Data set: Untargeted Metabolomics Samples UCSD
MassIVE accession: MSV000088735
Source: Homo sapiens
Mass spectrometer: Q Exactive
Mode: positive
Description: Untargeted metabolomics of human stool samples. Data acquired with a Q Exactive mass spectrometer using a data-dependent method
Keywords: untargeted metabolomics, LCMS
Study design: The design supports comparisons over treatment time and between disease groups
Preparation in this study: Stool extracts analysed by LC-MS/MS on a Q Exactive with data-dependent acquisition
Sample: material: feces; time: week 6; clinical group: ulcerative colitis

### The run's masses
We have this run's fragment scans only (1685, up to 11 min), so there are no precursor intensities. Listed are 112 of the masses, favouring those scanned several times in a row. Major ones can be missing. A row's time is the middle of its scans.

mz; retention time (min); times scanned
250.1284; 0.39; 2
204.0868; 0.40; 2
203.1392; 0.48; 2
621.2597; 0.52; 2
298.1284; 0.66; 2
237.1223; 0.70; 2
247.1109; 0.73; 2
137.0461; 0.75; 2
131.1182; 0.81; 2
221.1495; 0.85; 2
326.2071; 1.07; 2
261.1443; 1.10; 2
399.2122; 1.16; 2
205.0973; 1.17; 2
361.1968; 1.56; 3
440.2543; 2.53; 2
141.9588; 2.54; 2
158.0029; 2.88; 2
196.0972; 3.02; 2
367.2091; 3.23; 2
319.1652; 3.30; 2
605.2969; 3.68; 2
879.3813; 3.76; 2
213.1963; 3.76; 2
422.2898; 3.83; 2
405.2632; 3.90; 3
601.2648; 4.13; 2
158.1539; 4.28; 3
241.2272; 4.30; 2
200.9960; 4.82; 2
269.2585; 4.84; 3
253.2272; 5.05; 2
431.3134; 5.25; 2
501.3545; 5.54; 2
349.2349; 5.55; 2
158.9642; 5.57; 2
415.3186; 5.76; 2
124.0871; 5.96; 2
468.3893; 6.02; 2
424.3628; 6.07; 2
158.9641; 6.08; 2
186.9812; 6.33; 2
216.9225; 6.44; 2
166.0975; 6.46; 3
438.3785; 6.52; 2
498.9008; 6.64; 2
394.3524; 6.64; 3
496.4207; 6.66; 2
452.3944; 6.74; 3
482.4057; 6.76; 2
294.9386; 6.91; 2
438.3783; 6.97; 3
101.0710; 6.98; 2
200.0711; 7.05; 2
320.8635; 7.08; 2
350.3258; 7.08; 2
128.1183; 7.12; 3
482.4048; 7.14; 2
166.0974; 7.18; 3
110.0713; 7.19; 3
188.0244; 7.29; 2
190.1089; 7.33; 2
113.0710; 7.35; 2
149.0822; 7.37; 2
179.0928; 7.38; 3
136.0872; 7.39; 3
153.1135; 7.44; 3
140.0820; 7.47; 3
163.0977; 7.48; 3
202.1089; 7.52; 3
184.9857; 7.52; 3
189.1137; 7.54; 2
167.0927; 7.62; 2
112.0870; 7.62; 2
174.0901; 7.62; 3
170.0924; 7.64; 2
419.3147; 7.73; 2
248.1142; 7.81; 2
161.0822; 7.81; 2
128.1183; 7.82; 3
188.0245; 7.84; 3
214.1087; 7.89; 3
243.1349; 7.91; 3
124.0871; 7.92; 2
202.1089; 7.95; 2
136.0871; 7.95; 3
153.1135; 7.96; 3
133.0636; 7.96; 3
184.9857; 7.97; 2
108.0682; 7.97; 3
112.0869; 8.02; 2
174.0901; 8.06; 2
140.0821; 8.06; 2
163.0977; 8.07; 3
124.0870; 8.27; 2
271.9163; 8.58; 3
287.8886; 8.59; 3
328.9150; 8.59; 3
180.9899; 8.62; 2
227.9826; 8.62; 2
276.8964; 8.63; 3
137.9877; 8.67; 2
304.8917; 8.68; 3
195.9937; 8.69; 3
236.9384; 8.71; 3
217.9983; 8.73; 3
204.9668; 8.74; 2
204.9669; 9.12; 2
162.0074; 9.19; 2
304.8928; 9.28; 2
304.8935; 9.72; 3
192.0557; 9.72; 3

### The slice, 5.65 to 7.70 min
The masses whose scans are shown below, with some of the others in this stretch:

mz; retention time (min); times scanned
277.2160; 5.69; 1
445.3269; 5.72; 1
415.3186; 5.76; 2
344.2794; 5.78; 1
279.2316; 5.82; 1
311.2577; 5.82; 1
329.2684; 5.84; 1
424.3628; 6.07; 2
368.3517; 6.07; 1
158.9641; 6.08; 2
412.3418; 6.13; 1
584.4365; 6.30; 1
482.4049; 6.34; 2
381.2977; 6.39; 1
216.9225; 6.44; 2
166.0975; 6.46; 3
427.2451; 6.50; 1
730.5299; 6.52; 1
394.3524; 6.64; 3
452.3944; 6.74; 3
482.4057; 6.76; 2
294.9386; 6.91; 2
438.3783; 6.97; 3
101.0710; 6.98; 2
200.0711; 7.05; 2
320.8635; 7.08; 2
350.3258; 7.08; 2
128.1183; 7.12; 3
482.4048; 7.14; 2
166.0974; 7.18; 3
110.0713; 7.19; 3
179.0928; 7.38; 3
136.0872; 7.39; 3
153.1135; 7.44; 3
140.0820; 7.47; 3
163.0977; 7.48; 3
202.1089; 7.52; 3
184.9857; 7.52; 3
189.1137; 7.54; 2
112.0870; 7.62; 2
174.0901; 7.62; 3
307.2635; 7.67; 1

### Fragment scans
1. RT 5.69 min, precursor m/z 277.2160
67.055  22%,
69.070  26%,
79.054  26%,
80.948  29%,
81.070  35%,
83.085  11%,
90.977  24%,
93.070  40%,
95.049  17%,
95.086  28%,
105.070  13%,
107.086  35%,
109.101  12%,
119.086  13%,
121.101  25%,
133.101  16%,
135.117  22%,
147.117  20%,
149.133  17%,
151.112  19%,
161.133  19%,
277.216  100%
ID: Assigned ions: 107.086 C8H11+, 93.070 C7H9+, 81.070 C6H9+. Ion formula C18H29O2+; adduct and structure open. Estimated probability 1.00.

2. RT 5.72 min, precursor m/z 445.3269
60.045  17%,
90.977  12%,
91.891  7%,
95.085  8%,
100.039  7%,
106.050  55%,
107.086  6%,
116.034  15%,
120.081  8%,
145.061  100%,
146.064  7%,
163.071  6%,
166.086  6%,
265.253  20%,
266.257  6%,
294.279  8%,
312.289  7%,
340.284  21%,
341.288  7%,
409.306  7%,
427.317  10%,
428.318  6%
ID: Ion C23H45N2O6+, likely [M+H]+ of C23H44N2O6; structure open. Estimated probability 0.94. Likely class: Carboxylic acids and derivatives.
Ranked candidates for C23H44N2O6 [M+H]+: CCCCCCCCCCCCCCCC(O)CC(=O)NCC(=O)NC(CO)C(=O)O (in silico) 21%; not listed 79%

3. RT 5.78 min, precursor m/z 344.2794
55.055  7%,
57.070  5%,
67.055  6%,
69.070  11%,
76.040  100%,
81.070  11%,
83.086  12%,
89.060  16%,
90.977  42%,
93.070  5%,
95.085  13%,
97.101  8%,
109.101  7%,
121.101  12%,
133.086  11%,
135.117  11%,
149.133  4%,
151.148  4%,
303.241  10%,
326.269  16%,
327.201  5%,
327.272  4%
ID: Ion formula C19H38NO4+; adduct and structure open. Estimated probability 1.00. Likely class: Carboxylic acids and derivatives.

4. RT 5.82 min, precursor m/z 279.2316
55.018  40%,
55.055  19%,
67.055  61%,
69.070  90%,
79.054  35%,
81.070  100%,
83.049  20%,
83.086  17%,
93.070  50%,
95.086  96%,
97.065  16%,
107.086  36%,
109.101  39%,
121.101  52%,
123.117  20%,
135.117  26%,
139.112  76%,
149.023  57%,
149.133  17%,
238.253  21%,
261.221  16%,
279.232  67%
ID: Ion formula C18H31O2+; adduct and structure open. Estimated probability 1.00. Likely class: Fatty Acyls.

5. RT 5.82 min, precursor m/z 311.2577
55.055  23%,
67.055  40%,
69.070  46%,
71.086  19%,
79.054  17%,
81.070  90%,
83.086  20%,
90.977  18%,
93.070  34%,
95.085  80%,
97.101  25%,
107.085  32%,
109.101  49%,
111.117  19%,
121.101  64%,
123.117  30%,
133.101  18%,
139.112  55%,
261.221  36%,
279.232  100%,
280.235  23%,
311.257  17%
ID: Assigned product ions: 279.232 C18H31O2+, 81.070 C6H9+. Ion formula C19H35O3+; adduct and structure open. Estimated probability 1.00.

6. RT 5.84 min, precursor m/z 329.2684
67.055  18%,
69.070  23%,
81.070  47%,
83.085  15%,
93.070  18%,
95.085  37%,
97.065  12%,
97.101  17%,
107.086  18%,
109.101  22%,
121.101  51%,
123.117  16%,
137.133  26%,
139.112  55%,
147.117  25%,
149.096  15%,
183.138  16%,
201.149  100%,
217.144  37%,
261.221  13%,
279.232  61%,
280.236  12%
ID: Ion C19H37O4+, likely [M+H]+ of C19H36O4; structure open. Estimated probability 0.85.

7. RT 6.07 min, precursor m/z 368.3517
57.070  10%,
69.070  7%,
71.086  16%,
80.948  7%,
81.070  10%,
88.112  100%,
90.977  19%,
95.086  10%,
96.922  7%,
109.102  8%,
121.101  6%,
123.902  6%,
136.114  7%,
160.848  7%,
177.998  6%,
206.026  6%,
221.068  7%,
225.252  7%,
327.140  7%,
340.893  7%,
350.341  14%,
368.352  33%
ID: Ion formula C23H46NO2+; adduct and structure open. Estimated probability 0.98. Likely class: Fatty Acyls.

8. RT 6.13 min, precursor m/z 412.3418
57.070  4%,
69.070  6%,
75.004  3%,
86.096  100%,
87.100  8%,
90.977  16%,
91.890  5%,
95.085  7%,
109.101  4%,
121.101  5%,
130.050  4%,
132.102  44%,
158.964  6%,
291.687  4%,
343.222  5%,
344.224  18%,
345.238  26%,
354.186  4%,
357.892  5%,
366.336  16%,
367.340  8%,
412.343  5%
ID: Ion formula C24H46NO4+; adduct and structure open. Estimated probability 1.00. Likely class: Carboxylic acids and derivatives.

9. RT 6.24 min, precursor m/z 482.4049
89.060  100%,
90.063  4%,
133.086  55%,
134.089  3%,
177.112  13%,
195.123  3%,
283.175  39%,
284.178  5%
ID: Ion C25H56NO7+, likely [M+NH4]+ of C25H52O7; structure open. Estimated probability 0.92. Likely class: Organooxygen compounds.
Ranked candidates for C25H52O7 [M+NH4]+: CCCCCCCCCCCCCOCCOCCOCCOCCOCCOCCO 28%; CCCCCCCCCCCC(C)OCCOCCOCCOCCOCCOCCO (in silico) 6%; not listed 66%

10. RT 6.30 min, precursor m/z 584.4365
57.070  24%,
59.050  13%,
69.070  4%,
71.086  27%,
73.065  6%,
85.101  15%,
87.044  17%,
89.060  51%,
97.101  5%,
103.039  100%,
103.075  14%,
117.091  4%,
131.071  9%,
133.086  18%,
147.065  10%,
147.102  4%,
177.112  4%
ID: Ion C29H62NO10+, likely [M+NH4]+ of C29H58O10; structure open. Estimated probability 0.99. Likely class: Carboxylic acids and derivatives.
Ranked candidates for C29H58O10 [M+NH4]+: CCCCCCCCCCCCCOCCOCCOCCOCCOCCOCCOCCOCC(=O)O 50%; not listed 50%

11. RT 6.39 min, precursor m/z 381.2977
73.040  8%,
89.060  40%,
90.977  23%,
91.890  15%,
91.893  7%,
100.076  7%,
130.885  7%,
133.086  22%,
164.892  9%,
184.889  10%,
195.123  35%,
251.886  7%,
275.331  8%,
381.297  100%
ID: Tentative composition C21H42NaO4+. The call may need more than this one scan.

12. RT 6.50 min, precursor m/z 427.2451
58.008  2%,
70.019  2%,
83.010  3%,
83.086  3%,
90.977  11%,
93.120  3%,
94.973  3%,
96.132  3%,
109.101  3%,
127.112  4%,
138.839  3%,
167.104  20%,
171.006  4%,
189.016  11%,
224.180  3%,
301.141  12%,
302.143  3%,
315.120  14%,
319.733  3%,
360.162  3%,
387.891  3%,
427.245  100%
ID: Fragments: 315.120 C16H20NaO5+, 301.141 C16H22NaO4+, 189.016 C8H6NaO4+, 167.104 C8H16NaO2+, 127.112 C8H15O+, 109.101 C8H13+. Ion C24H36NaO5+, likely [M+Na]+ of C24H36O5; structure open. Estimated probability 0.92. Likely class: Benzene and substituted derivatives.
Ranked candidates for C24H36O5 [M+Na]+: CCCCC(CC)COC(=O)c1ccccc1C(=O)OCC(CC)CCC(C)=O (in silico) 8%; 2-O-octanoyl 1-O-octyl benzene-1,2-dicarboxylate, CCCCCCCCOC(=O)c1ccccc1C(=O)OC(=O)CCCCCCC 5%; not listed 87%

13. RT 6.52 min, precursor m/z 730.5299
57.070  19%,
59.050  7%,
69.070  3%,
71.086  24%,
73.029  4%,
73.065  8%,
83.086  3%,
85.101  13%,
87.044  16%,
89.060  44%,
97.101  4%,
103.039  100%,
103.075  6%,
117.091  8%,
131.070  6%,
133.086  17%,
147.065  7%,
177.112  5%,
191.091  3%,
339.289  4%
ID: Fragments: 133.086 C6H13O3+, 103.039 C4H7O3+, 89.060 C4H9O2+, 87.044 C4H7O2+, 71.086 C5H11+, 57.070 C4H9+. Ion C36H76NO13+, likely [M+NH4]+ of C36H72O13; structure open. Estimated probability 0.99. Likely class: Carboxylic acids and derivatives.

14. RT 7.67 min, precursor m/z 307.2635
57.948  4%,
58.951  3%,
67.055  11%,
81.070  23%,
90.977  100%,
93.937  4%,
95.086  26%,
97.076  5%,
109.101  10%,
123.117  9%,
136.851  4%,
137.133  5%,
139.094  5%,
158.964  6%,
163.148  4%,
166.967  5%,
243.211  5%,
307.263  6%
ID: Ion formula C20H35O2+; adduct and structure open. Much of the strong signal is not assigned to this ion.

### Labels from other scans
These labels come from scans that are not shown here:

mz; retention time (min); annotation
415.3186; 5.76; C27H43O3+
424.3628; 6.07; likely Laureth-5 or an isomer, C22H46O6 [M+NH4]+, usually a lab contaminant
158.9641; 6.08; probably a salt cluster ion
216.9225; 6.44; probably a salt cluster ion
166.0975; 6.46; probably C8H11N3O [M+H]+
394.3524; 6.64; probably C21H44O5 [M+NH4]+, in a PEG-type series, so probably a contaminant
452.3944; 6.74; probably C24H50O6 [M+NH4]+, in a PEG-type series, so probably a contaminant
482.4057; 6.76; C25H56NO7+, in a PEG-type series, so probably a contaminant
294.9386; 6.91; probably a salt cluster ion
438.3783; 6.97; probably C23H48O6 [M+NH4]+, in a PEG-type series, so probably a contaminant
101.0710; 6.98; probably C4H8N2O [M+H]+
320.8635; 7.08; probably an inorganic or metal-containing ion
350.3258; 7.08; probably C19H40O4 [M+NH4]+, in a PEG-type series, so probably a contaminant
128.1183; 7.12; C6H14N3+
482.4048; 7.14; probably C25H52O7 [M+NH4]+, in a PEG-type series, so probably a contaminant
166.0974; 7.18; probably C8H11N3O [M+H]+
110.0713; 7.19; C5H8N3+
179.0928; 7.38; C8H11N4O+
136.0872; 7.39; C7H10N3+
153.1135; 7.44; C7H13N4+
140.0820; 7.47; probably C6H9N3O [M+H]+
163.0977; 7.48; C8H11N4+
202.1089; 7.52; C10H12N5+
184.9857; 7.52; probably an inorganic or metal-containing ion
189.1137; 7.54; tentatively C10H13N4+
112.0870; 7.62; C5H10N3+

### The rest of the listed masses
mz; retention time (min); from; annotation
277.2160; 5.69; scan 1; C18H29O2+
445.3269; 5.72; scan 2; probably C23H44N2O6 [M+H]+
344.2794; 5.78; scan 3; C19H38NO4+
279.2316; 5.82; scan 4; C18H31O2+
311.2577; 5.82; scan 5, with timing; probably [M+H-H2O]+ of the molecule that gives 329.2684 (C19H36O4)
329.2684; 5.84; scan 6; probably C19H36O4 [M+H]+
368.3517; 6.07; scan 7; C23H46NO2+
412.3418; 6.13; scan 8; C24H46NO4+
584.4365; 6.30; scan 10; probably C29H58O10 [M+NH4]+
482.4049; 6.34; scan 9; probably C25H52O7 [M+NH4]+, in a PEG-type series, so probably a contaminant
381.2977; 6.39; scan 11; tentatively C21H42NaO4+
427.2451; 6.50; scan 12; probably C24H36O5 [M+Na]+
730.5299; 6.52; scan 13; probably C36H72O13 [M+NH4]+
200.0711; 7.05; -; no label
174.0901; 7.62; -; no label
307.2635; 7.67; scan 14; probably C20H35O2+ (the spectrum may be mixed)

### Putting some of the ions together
- At 5.84 min, 2 masses probably come from one molecule, C19H36O4: 329.2684 [M+H]+ and 311.2577 [M+H-H2O]+.